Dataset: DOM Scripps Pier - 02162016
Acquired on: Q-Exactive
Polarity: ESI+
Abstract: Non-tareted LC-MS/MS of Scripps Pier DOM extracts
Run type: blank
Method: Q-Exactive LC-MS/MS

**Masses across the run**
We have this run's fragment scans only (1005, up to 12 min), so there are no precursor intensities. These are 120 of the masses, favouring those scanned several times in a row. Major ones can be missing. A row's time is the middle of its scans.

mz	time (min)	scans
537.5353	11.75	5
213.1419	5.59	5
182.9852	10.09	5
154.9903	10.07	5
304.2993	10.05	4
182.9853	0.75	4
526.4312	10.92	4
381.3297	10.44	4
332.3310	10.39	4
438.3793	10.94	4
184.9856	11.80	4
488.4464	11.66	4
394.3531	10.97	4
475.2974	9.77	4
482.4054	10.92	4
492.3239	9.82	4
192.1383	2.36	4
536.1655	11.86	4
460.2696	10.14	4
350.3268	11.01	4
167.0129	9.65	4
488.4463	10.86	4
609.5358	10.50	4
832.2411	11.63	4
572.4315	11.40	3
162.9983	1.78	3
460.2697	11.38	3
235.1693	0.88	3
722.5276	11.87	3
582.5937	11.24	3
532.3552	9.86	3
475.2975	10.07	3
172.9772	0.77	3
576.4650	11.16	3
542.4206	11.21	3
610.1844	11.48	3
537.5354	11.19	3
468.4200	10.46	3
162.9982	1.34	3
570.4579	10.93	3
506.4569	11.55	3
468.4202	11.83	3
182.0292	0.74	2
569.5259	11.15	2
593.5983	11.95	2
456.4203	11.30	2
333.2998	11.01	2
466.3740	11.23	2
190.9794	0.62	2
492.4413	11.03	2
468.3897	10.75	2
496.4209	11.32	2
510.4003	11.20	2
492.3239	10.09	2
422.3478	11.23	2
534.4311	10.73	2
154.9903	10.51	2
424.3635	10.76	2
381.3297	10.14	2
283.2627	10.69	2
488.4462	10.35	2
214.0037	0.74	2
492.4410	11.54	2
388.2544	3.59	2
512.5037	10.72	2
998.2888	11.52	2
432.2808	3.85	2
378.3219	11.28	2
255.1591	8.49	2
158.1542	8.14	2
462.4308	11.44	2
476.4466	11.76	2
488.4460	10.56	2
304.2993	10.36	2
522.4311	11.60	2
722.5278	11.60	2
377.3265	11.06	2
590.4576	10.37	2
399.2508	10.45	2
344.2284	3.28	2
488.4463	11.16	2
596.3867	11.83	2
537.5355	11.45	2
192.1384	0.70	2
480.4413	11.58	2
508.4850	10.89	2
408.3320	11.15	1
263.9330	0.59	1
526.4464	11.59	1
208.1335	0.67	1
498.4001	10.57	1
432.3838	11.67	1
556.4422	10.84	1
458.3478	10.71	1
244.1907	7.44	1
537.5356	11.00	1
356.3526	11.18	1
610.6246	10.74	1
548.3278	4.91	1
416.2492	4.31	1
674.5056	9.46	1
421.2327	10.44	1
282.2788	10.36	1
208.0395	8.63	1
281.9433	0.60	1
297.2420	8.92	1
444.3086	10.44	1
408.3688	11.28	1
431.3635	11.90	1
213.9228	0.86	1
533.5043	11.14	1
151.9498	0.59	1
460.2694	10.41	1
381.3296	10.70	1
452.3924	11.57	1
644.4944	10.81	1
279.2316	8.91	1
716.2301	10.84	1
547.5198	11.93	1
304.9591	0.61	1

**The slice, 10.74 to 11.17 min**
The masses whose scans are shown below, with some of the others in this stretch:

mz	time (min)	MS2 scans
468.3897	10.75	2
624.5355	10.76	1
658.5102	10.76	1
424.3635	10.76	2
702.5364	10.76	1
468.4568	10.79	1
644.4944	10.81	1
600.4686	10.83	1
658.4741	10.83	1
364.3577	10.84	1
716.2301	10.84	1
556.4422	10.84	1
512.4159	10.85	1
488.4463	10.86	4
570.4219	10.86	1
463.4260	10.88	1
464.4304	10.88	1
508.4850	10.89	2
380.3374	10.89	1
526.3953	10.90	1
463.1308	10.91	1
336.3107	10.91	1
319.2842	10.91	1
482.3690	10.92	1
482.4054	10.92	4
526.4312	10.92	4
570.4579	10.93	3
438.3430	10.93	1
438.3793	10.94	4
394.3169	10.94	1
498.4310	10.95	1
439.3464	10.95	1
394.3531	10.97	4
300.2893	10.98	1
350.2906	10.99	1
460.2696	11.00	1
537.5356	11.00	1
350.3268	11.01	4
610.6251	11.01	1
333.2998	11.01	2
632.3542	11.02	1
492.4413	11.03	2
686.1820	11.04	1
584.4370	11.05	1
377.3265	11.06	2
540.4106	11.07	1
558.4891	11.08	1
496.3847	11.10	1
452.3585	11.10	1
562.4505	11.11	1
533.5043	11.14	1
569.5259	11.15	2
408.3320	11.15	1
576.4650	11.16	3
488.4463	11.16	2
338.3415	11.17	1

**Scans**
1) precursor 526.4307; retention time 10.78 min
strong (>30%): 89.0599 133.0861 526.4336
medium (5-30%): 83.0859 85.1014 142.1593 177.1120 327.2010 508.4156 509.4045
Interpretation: C27H60NO8+; most likely C27H56O8 as [M+NH4]+. No structure assigned. Estimated probability 0.94.
Annotated peaks:
  m/z 526.4336 C27H60NO8+ (precursor)
  m/z 509.4045 C27H57O8+ (loss of NH3)
  m/z 327.2010 C14H31O8+
  m/z 85.1014 C6H13+
  m/z 83.0859 C6H11+
Chance of each structure for C27H56O8 [M+NH4]+:
  CCCCCCCCCCCCCOCCOCCOCCOCCOCCOCCOCCO (0.19)
  CCCCCCCCCCCC(C)OCCOCCOCCOCCOCCOCCOCCO (in silico) (0.10)
  none of these (0.71)

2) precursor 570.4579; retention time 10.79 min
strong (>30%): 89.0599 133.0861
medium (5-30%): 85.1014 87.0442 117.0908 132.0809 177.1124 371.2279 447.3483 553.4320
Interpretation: Ion formula C29H64NO9+; adduct and structure open. Estimated probability 0.98. Class: Organooxygen compounds.
Annotated peaks:
  m/z 553.4320 C29H61O9+ (loss of NH3)
  m/z 371.2279 C16H35O9+
  m/z 177.1124 C8H17O4+
  m/z 133.0861 C6H13O3+
  m/z 117.0908 C6H13O2+
  m/z 89.0599 C4H9O2+
  m/z 87.0442 C4H7O2+
  m/z 85.1014 C6H13+

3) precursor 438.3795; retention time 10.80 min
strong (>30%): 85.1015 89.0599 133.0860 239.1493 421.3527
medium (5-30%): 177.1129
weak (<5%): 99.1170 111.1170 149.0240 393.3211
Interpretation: C23H52NO6+; most likely C23H48O6 as [M+NH4]+. No structure assigned. Estimated probability 0.98. Class: Organooxygen compounds.
Annotated peaks:
  m/z 421.3527 C23H49O6+ (loss of NH3)
  m/z 239.1493 C10H23O6+
  m/z 99.1170 C7H15+
  m/z 85.1015 C6H13+

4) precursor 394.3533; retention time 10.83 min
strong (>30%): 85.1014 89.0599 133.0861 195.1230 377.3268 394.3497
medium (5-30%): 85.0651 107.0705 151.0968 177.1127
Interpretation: C21H48NO5+; most likely C21H44O5 as [M+NH4]+. No structure assigned. Estimated probability 0.99. Class: Organooxygen compounds.
Annotated peaks:
  m/z 394.3497 C21H48NO5+ (precursor)
  m/z 377.3268 C21H45O5+ (loss of NH3)
  m/z 195.1230 C8H19O5+
  m/z 151.0968 C6H15O4+
  m/z 107.0705 C4H11O3+
  m/z 85.1014 C6H13+
  m/z 85.0651 C5H9O+
Chance of each structure for C21H44O5 [M+NH4]+:
  2-[2-[2-(2-tridecoxyethoxy)ethoxy]ethoxy]ethanol, CCCCCCCCCCCCCOCCOCCOCCOCCO (0.39)
  2-[2-[2-[2-(11-methyldodecoxy)ethoxy]ethoxy]ethoxy]ethanol, CC(C)CCCCCCCCCCOCCOCCOCCOCCO (0.11)
  CCCCCCCCCC(C)CCOCCOCCOCCOCCO (in silico) (0.03)
  none of these (0.47)

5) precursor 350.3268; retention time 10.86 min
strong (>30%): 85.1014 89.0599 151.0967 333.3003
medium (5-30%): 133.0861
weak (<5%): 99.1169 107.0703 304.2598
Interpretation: Tentatively 2-[2-(2-tridecoxyethoxy)ethoxy]ethanol, CCCCCCCCCCCCCOCCOCCOCCO or a related isomer (C19H40O4, [M+NH4]+). Estimated probability 0.57.
Annotated peaks:
  m/z 333.3003 C19H41O4+ (loss of NH3)
  m/z 151.0967 C6H15O4+
  m/z 107.0703 C4H11O3+
  m/z 99.1169 C7H15+
  m/z 85.1014 C6H13+

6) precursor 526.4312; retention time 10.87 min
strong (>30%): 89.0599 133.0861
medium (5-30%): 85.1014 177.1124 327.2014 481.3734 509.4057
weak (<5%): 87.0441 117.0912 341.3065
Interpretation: C27H60NO8+; most likely C27H56O8 as [M+NH4]+. No structure assigned. Estimated probability 0.96. Class: Organooxygen compounds.
Annotated peaks:
  m/z 509.4057 C27H57O8+ (loss of NH3)
  m/z 481.3734 C25H53O8+ (loss of C2H7N)
  m/z 327.2014 C14H31O8+
  m/z 117.0912 C6H13O2+
  m/z 87.0441 C4H7O2+
  m/z 85.1014 C6H13+
Chance of each structure for C27H56O8 [M+NH4]+:
  CCCCCCCCCCCCCOCCOCCOCCOCCOCCOCCOCCO (0.19)
  CCCCCCCCCCCC(C)OCCOCCOCCOCCOCCOCCOCCO (in silico) (0.10)
  none of these (0.71)

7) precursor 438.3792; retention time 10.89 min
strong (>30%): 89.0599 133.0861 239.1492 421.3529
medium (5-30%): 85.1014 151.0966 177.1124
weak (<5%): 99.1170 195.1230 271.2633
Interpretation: C23H52NO6+; most likely C23H48O6 as [M+NH4]+. No structure assigned. Estimated probability 0.99. Class: Organooxygen compounds.
Annotated peaks:
  m/z 421.3529 C23H49O6+ (loss of NH3)
  m/z 239.1492 C10H23O6+
  m/z 195.1230 C8H19O5+
  m/z 151.0966 C6H15O4+
  m/z 99.1170 C7H15+
  m/z 85.1014 C6H13+

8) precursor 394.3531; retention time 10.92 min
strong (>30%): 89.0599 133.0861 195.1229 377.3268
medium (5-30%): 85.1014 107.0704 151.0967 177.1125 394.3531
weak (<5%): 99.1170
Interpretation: C21H48NO5+; most likely C21H44O5 as [M+NH4]+. No structure assigned. Estimated probability 0.91. Class: Organooxygen compounds. A better scan would help confirm this.
Annotated peaks:
  m/z 394.3531 C21H48NO5+ (precursor)
  m/z 377.3268 C21H45O5+ (loss of NH3)
  m/z 195.1229 C8H19O5+
  m/z 151.0967 C6H15O4+
  m/z 107.0704 C4H11O3+
  m/z 85.1014 C6H13+
Chance of each structure for C21H44O5 [M+NH4]+:
  2-[2-[2-(2-tridecoxyethoxy)ethoxy]ethoxy]ethanol, CCCCCCCCCCCCCOCCOCCOCCOCCO (0.12)
  2-[2-[2-(2-tridecan-7-yloxyethoxy)ethoxy]ethoxy]ethanol, CCCCCCC(CCCCCC)OCCOCCOCCOCCO (0.06)
  CCCCCCCCCCCC(C)OCCOCCOCCOCCO (in silico) (0.04)
  none of these (0.78)

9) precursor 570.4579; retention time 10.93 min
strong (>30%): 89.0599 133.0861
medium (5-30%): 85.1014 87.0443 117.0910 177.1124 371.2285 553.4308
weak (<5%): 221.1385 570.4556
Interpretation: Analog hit: Polidocanol | CCCCCCCCCCCCOCCOCCOCCOCCOCCOCCOCCOCCOCCO | [M+NH4]+ | delta -30.0106 | -CH2O. Ion C29H64NO9+, neutral C29H60O9. The scaffold is a hypothesis.
Annotated peaks:
  m/z 570.4556 C29H64NO9+ (precursor)
  m/z 553.4308 C29H61O9+ (loss of NH3)
  m/z 371.2285 C16H35O9+
  m/z 221.1385 C10H21O5+
  m/z 177.1124 C8H17O4+
  m/z 133.0861 C6H13O3+
  m/z 117.0910 C6H13O2+
  m/z 89.0599 C4H9O2+
  m/z 87.0443 C4H7O2+
  m/z 85.1014 C6H13+

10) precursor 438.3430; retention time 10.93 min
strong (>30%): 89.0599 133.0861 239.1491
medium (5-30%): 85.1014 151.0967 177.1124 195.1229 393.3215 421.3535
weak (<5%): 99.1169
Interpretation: Tentative composition C22H48NO7+. Estimated probability 0.53.
Annotated peaks:
  m/z 393.3215 C21H45O6+ (loss of CH3NO)
  m/z 239.1491 C10H23O6+
  m/z 195.1229 C8H19O5+
  m/z 177.1124 C8H17O4+
  m/z 151.0967 C6H15O4+
  m/z 133.0861 C6H13O3+
  m/z 89.0599 C4H9O2+
  m/z 85.1014 C6H13+

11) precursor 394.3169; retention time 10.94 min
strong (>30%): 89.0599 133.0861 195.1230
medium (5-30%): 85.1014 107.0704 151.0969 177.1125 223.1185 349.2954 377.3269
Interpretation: C20H44NO6+; most likely C20H40O6 as [M+NH4]+. No structure assigned. Estimated probability 0.92.
Annotated peaks:
  m/z 349.2954 C19H41O5+ (loss of CH3NO)
  m/z 223.1185 C9H19O6+
  m/z 195.1230 C8H19O5+
  m/z 177.1125 C8H17O4+
  m/z 151.0969 C6H15O4+
  m/z 133.0861 C6H13O3+
  m/z 107.0704 C4H11O3+
  m/z 89.0599 C4H9O2+
  m/z 85.1014 C6H13+
Chance of each structure for C20H40O6 [M+NH4]+:
  CCCCCCCCCCCOCCOCCOCCOCCOC=O (in silico) (0.11)
  CCCCCCCCC=COCCOCCOCCOCCOCCO (in silico) (0.03)
  none of these (0.86)

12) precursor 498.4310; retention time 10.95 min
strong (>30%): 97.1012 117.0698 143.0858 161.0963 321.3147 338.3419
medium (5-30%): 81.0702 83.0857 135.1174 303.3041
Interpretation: Tentative composition C33H56NO2+. Estimated probability 0.79.
Annotated peaks:
  m/z 338.3419 C22H44NO+
  m/z 321.3147 C22H41O+
  m/z 303.3041 C22H39+
  m/z 161.0963 C11H13O+
  m/z 143.0858 C11H11+
  m/z 135.1174 C10H15+
  m/z 117.0698 C9H9+
  m/z 97.1012 C7H13+
  m/z 83.0857 C6H11+
  m/z 81.0702 C6H9+

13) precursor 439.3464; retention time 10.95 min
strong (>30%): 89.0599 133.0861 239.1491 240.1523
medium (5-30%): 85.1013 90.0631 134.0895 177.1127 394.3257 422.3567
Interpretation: Tentative composition C22H48NO7+. The selected precursor is its M+1 isotope peak. Estimated probability 0.75.

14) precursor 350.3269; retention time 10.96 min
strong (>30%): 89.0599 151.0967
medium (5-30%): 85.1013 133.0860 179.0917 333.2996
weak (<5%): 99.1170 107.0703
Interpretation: C19H44NO4+; most likely C19H40O4 as [M+NH4]+. No structure assigned. Estimated probability 0.93. Class: Organooxygen compounds.
Annotated peaks:
  m/z 333.2996 C19H41O4+ (loss of NH3)
  m/z 151.0967 C6H15O4+
  m/z 107.0703 C4H11O3+
  m/z 85.1013 C6H13+
Chance of each structure for C19H40O4 [M+NH4]+:
  2-[2-(2-tridecoxyethoxy)ethoxy]ethanol, CCCCCCCCCCCCCOCCOCCOCCO (0.50)
  2-[2-(2-tridecan-2-yloxyethoxy)ethoxy]ethanol, CCCCCCCCCCCC(C)OCCOCCOCCO (0.09)
  none of these (0.41)

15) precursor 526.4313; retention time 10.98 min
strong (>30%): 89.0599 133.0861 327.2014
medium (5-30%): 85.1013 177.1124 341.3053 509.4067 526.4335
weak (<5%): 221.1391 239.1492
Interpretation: C27H60NO8+; most likely C27H56O8 as [M+NH4]+. No structure assigned. Estimated probability 0.97. Class: Organooxygen compounds.
Annotated peaks:
  m/z 526.4335 C27H60NO8+ (precursor)
  m/z 509.4067 C27H57O8+ (loss of NH3)
  m/z 327.2014 C14H31O8+
  m/z 239.1492 C10H23O6+
  m/z 85.1013 C6H13+
Chance of each structure for C27H56O8 [M+NH4]+:
  CCCCCCCCCCCCCOCCOCCOCCOCCOCCOCCOCCO (0.19)
  CCCCCCCCCCCC(C)OCCOCCOCCOCCOCCOCCOCCO (in silico) (0.10)
  none of these (0.71)

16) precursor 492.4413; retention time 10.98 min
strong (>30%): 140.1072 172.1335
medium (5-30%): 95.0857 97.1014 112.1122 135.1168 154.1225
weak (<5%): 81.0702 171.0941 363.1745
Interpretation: C31H58NO3+; most likely C31H57NO3 as [M+H]+. No structure assigned. Estimated probability 0.74.
Annotated peaks:
  m/z 172.1335 C9H18NO2+
  m/z 154.1225 C9H16NO+
  m/z 140.1072 C8H14NO+
  m/z 135.1168 C10H15+
  m/z 112.1122 C7H14N+
  m/z 97.1014 C7H13+
  m/z 95.0857 C7H11+
  m/z 81.0702 C6H9+

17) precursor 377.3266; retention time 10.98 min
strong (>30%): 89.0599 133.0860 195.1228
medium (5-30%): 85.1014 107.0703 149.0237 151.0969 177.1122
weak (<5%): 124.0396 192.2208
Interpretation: C21H45O5+; most likely C21H44O5 as [M+H]+. No structure assigned. Estimated probability 0.97. Class: Organooxygen compounds.
Annotated peaks:
  m/z 195.1228 C8H19O5+
  m/z 151.0969 C6H15O4+
  m/z 107.0703 C4H11O3+
  m/z 85.1014 C6H13+
Chance of each structure for C21H44O5 [M+H]+:
  2-[2-[2-(2-tridecoxyethoxy)ethoxy]ethoxy]ethanol, CCCCCCCCCCCCCOCCOCCOCCOCCO (0.43)
  2-[2-[2-[2-(11-methyldodecoxy)ethoxy]ethoxy]ethoxy]ethanol, CC(C)CCCCCCCCCCOCCOCCOCCOCCO (0.05)
  none of these (0.52)

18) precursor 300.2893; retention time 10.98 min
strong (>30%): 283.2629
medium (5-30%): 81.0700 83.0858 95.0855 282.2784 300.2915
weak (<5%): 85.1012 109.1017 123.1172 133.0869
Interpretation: [M+H]+ of C18H37NO2; probably Palmitoylethanolamide, CCCCCCCCCCCCCCCC(=O)NCCO or a near isomer. Estimated probability 0.75. Class: Organonitrogen compounds.
Annotated peaks:
  m/z 300.2915 C18H38NO2+ (precursor)
  m/z 283.2629 C18H35O2+ (loss of NH3)
  m/z 282.2784 C18H36NO+ (loss of H2O)
  m/z 95.0855 C7H11+
  m/z 83.0858 C6H11+
  m/z 81.0700 C6H9+

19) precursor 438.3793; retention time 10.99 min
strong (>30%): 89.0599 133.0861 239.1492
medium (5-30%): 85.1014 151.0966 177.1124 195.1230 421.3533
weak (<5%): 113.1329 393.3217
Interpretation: C23H52NO6+; most likely C23H48O6 as [M+NH4]+. No structure assigned. Estimated probability 0.99. Class: Organooxygen compounds.
Annotated peaks:
  m/z 421.3533 C23H49O6+ (loss of NH3)
  m/z 239.1492 C10H23O6+
  m/z 195.1230 C8H19O5+
  m/z 151.0966 C6H15O4+
  m/z 85.1014 C6H13+

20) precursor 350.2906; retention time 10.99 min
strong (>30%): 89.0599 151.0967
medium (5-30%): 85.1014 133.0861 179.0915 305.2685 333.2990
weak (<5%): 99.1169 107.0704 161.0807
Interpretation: C18H40NO5+; most likely C18H36O5 as [M+NH4]+. No structure assigned. Estimated probability 0.98.
Annotated peaks:
  m/z 305.2685 C17H37O4+ (loss of CH3NO)
  m/z 179.0915 C7H15O5+
  m/z 151.0967 C6H15O4+
  m/z 107.0704 C4H11O3+
  m/z 85.1014 C6H13+
Chance of each structure for C18H36O5 [M+NH4]+:
  CCCCCCCCCCCOCCOCCOCCOC=O (in silico) (0.15)
  none of these (0.85)

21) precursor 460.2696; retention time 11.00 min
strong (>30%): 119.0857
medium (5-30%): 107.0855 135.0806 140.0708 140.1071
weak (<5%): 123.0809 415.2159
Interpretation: Candidate ion formulas, none certain: C26H38NO6+, score 0.57. Assuming C26H38NO6+: assigned product ions: 140.1071 C8H14NO+, 140.0708 C7H10NO2+, 135.0806 C9H11O+, 119.0857 C9H11+, 107.0855 C8H11+. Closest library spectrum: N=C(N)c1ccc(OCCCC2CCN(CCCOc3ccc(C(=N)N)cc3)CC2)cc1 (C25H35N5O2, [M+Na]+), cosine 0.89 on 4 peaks; too weak to name it.

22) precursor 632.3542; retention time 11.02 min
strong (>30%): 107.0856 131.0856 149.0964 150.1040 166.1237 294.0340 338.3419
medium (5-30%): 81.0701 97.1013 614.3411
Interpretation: Losses from the precursor: H2O to 614.3411. Low-mass fragments fit 166.1237 C10H16NO+, 131.0856 C10H11+, 107.0856 C8H11+, 97.1013 C7H13+, 81.0701 C6H9+. Candidate ion formulas, none certain: C29H56NNaO10P+, score 0.32. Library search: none.

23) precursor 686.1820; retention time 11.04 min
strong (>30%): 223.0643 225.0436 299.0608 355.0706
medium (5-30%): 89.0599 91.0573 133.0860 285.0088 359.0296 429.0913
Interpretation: Likely siloxane background ion. Estimated probability 0.95.

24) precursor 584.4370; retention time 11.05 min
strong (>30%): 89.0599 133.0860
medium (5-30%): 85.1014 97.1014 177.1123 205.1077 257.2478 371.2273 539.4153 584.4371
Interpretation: Level 3: related to the [M+NH4]+ ion of Polidocanol, CCCCCCCCCCCCOCCOCCOCCOCCOCCOCCOCCOCCOCCO, with -CH4 (-16.0313 Da). Formula C29H58O10, [M+NH4]+. The formula is firmer than the structure.
Annotated peaks:
  m/z 584.4371 C29H62NO10+ (precursor)
  m/z 371.2273 C16H35O9+
  m/z 257.2478 C16H33O2+
  m/z 205.1077 C9H17O5+
  m/z 177.1123 C8H17O4+
  m/z 133.0860 C6H13O3+
  m/z 97.1014 C7H13+
  m/z 89.0599 C4H9O2+
  m/z 85.1014 C6H13+

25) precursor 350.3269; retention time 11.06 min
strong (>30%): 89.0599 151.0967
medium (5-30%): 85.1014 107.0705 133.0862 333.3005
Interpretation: C19H44NO4+; most likely C19H40O4 as [M+NH4]+. No structure assigned. Estimated probability 0.94.
Annotated peaks:
  m/z 333.3005 C19H41O4+ (loss of NH3)
  m/z 151.0967 C6H15O4+
  m/z 107.0705 C4H11O3+
  m/z 85.1014 C6H13+
Chance of each structure for C19H40O4 [M+NH4]+:
  2-[2-(2-tridecoxyethoxy)ethoxy]ethanol, CCCCCCCCCCCCCOCCOCCOCCO (0.50)
  2-[2-(2-tridecan-2-yloxyethoxy)ethoxy]ethanol, CCCCCCCCCCCC(C)OCCOCCOCCO (0.09)
  none of these (0.41)

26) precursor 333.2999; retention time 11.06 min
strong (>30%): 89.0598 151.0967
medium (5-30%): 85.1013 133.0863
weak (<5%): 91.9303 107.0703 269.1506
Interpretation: This mass peaks at the same time as that of scan 5, and the two masses fit one molecule, C19H40O4, as [M+NH4]+ there and [M+H]+ here. Tentatively 2-[2-(2-tridecoxyethoxy)ethoxy]ethanol, CCCCCCCCCCCCCOCCOCCOCCO or a related isomer (C19H40O4, [M+H]+). Estimated probability 0.51. Class: Organooxygen compounds.
Annotated peaks:
  m/z 151.0967 C6H15O4+
  m/z 107.0703 C4H11O3+
  m/z 85.1013 C6H13+
Chance of each structure for C19H40O4 [M+H]+:
  2-[2-(2-tridecoxyethoxy)ethoxy]ethanol, CCCCCCCCCCCCCOCCOCCOCCO (0.41)
  none of these (0.59)

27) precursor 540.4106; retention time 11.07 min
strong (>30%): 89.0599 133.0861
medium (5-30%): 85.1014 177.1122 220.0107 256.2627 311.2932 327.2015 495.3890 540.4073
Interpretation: C27H58NO9+; most likely C27H54O9 as [M+NH4]+. No structure assigned. Estimated probability 0.95. Class: Carboxylic acids and derivatives.
Annotated peaks:
  m/z 540.4073 C27H58NO9+ (precursor)
  m/z 495.3890 C26H55O8+ (loss of CH3NO)
  m/z 327.2015 C14H31O8+
  m/z 256.2627 C16H34NO+
  m/z 177.1122 C8H17O4+
  m/z 133.0861 C6H13O3+
  m/z 89.0599 C4H9O2+
  m/z 85.1014 C6H13+

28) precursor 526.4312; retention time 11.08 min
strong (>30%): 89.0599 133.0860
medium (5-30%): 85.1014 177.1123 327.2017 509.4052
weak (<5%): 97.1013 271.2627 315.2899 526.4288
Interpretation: C27H60NO8+; most likely C27H56O8 as [M+NH4]+. No structure assigned. Estimated probability 0.96. Class: Organooxygen compounds.
Annotated peaks:
  m/z 526.4288 C27H60NO8+ (precursor)
  m/z 509.4052 C27H57O8+ (loss of NH3)
  m/z 327.2017 C14H31O8+
  m/z 271.2627 C17H35O2+
  m/z 97.1013 C7H13+
  m/z 85.1014 C6H13+
Chance of each structure for C27H56O8 [M+NH4]+:
  CCCCCCCCCCCCCOCCOCCOCCOCCOCCOCCOCCO (0.19)
  CCCCCCCCCCCC(C)OCCOCCOCCOCCOCCOCCOCCO (in silico) (0.10)
  none of these (0.71)

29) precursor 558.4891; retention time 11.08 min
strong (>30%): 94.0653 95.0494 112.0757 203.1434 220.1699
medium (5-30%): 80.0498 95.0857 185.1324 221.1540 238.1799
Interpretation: Tentative composition C36H64NO3+. Estimated probability 0.61.
Annotated peaks:
  m/z 238.1799 C14H24NO2+
  m/z 221.1540 C14H21O2+
  m/z 220.1699 C14H22NO+
  m/z 203.1434 C14H19O+
  m/z 185.1324 C14H17+
  m/z 112.0757 C6H10NO+
  m/z 95.0857 C7H11+
  m/z 95.0494 C6H7O+
  m/z 94.0653 C6H8N+
  m/z 80.0498 C5H6N+

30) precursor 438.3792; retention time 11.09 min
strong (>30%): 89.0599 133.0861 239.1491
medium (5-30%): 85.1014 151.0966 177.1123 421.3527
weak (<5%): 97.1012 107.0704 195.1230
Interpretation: C23H52NO6+; most likely C23H48O6 as [M+NH4]+. No structure assigned. Estimated probability 0.99. Class: Organooxygen compounds.
Annotated peaks:
  m/z 421.3527 C23H49O6+ (loss of NH3)
  m/z 239.1491 C10H23O6+
  m/z 151.0966 C6H15O4+
  m/z 85.1014 C6H13+

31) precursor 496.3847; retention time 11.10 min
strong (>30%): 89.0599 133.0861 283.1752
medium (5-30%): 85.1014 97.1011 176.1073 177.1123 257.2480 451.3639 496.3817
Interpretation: C25H54NO8+; most likely C25H50O8 as [M+NH4]+. No structure assigned. Estimated probability 0.75. Class: Carboxylic acids and derivatives.
Annotated peaks:
  m/z 496.3817 C25H54NO8+ (precursor)
  m/z 451.3639 C24H51O7+ (loss of CH3NO)
  m/z 283.1752 C12H27O7+
  m/z 257.2480 C16H33O2+
  m/z 177.1123 C8H17O4+
  m/z 176.1073 C11H14NO+
  m/z 133.0861 C6H13O3+
  m/z 97.1011 C7H13+
  m/z 89.0599 C4H9O2+
  m/z 85.1014 C6H13+
Chance of each structure for C25H50O8 [M+NH4]+:
  CCCCCCCCCCCCOCCOCCOCCOCCOCCOCCOC=O (in silico) (0.16)
  none of these (0.84)

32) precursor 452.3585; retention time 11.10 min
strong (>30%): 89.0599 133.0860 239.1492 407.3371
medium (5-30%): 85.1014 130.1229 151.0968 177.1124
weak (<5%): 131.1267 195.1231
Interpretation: C23H50NO7+; most likely C23H46O7 as [M+NH4]+. No structure assigned. Estimated probability 0.94. Class: Carboxylic acids and derivatives.
Annotated peaks:
  m/z 407.3371 C22H47O6+ (loss of CH3NO)
  m/z 239.1492 C10H23O6+
  m/z 195.1231 C8H19O5+
  m/z 177.1124 C8H17O4+
  m/z 151.0968 C6H15O4+
  m/z 133.0860 C6H13O3+
  m/z 89.0599 C4H9O2+
  m/z 85.1014 C6H13+
Chance of each structure for C23H46O7 [M+NH4]+:
  C=CCCCCCCCCCOCCOCCOCCOCCOCCOCCO (0.08)
  CCCCCCCCCCCCOCCOCCOCCOCCOCCOC=O (in silico) (0.08)
  none of these (0.84)

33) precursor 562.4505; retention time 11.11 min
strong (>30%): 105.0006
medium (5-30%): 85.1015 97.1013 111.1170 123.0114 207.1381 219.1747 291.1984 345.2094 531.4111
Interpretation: C31H64NO5S+; most likely C31H60O5S as [M+NH4]+. No structure assigned. Estimated probability 0.83.
Annotated peaks:
  m/z 531.4111 C30H59O5S+ (loss of CH5N)
  m/z 291.1984 C15H31O3S+
  m/z 219.1747 C15H23O+
  m/z 207.1381 C13H19O2+
  m/z 123.0114 C3H7O3S+
  m/z 111.1170 C8H15+
  m/z 105.0006 C3H5O2S+
  m/z 97.1013 C7H13+
  m/z 85.1015 C6H13+

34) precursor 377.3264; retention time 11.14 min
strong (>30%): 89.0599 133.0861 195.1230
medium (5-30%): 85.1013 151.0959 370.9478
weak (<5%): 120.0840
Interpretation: C21H45O5+; most likely C21H44O5 as [M+H]+. No structure assigned. Estimated probability 0.96. Class: Organooxygen compounds.
Annotated peaks:
  m/z 195.1230 C8H19O5+
  m/z 151.0959 C6H15O4+
  m/z 85.1013 C6H13+
Chance of each structure for C21H44O5 [M+H]+:
  2-[2-[2-(2-tridecoxyethoxy)ethoxy]ethoxy]ethanol, CCCCCCCCCCCCCOCCOCCOCCOCCO (0.46)
  2-[2-[2-[2-(11-methyldodecoxy)ethoxy]ethoxy]ethoxy]ethanol, CC(C)CCCCCCCCCCOCCOCCOCCOCCO (0.03)
  none of these (0.51)

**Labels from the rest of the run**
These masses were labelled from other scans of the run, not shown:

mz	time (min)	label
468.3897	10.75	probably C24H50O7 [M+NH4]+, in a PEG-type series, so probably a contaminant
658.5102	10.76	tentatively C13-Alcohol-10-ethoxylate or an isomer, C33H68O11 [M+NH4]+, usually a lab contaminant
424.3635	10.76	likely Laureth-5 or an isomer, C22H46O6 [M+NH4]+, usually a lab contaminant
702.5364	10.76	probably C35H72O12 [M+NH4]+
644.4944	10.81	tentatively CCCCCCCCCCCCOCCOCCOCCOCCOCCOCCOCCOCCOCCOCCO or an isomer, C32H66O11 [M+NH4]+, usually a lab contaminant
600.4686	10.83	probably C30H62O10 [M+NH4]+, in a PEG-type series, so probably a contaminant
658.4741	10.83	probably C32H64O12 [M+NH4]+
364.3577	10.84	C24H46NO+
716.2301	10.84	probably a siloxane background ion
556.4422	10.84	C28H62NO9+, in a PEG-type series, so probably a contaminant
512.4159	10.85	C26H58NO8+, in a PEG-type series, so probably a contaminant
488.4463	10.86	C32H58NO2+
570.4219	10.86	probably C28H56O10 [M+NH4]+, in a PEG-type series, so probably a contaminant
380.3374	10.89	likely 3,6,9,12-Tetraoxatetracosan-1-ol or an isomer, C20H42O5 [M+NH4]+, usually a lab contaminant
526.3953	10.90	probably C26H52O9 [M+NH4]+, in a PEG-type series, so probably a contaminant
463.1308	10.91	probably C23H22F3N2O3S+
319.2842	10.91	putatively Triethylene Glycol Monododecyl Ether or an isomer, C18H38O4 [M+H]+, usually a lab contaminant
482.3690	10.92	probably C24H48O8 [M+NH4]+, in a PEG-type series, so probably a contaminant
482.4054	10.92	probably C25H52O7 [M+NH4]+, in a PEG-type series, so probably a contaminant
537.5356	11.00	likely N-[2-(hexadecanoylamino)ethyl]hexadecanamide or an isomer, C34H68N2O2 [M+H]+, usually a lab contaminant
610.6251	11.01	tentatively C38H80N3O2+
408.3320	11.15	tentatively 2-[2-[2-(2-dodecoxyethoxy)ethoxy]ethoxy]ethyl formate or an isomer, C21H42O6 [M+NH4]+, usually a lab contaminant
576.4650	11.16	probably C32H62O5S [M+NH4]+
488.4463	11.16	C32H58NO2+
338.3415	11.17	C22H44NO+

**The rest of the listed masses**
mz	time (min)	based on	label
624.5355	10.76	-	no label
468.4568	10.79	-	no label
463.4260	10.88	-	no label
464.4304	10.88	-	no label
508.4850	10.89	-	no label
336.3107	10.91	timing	probably [M+NH4]+ of the molecule that gives 319.2842 (putatively Triethylene Glycol Monododecyl Ether or an isomer), usually a lab contaminant
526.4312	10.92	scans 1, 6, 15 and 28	probably C27H56O8 [M+NH4]+, in a PEG-type series, so probably a contaminant
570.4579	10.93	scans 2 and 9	probably C29H60O9 [M+NH4]+, in a PEG-type series, so probably a contaminant
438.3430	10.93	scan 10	tentatively C22H48NO7+, in a PEG-type series, so probably a contaminant
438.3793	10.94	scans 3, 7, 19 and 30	probably C23H48O6 [M+NH4]+, in a PEG-type series, so probably a contaminant
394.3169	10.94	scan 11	probably C20H40O6 [M+NH4]+, in a PEG-type series, so probably a contaminant
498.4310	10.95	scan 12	tentatively C33H56NO2+
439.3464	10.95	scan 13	perhaps an isotope peak of C22H48NO7+
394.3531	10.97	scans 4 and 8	probably C21H44O5 [M+NH4]+, in a PEG-type series, so probably a contaminant
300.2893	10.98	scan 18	likely Palmitoylethanolamide or an isomer, C18H37NO2 [M+H]+
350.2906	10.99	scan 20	probably C18H36O5 [M+NH4]+, in a PEG-type series, so probably a contaminant
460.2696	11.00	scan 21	no label
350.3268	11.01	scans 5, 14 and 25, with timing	probably [M+NH4]+ of the molecule that gives 333.2998 (tentatively 2-[2-(2-tridecoxyethoxy)ethoxy]ethanol or an isomer), usually a lab contaminant
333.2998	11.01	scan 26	tentatively 2-[2-(2-tridecoxyethoxy)ethoxy]ethanol or an isomer, C19H40O4 [M+H]+, usually a lab contaminant
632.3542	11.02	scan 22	no label
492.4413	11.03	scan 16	probably C31H57NO3 [M+H]+
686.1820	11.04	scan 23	probably a siloxane background ion
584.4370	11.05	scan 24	probably C29H58O10 [M+NH4]+, in a PEG-type series, so probably a contaminant
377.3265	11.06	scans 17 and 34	probably C21H44O5 [M+H]+
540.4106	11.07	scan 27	probably C27H54O9 [M+NH4]+, in a PEG-type series, so probably a contaminant
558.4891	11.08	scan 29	tentatively C36H64NO3+
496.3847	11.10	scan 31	probably C25H50O8 [M+NH4]+, in a PEG-type series, so probably a contaminant
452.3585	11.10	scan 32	probably C23H46O7 [M+NH4]+, in a PEG-type series, so probably a contaminant
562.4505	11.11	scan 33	probably C31H60O5S [M+NH4]+
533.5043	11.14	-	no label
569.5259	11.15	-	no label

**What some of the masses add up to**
- At 10.91 min, 2 masses probably come from one molecule, putatively Triethylene Glycol Monododecyl Ether or an isomer (C18H38O4), usually a lab contaminant: 319.2842 [M+H]+ and 336.3107 [M+NH4]+.
- At 11.01 min, 2 masses probably come from one molecule, tentatively 2-[2-(2-tridecoxyethoxy)ethoxy]ethanol or an isomer (C19H40O4), usually a lab contaminant: 333.2998 [M+H]+ and 350.3268 [M+NH4]+.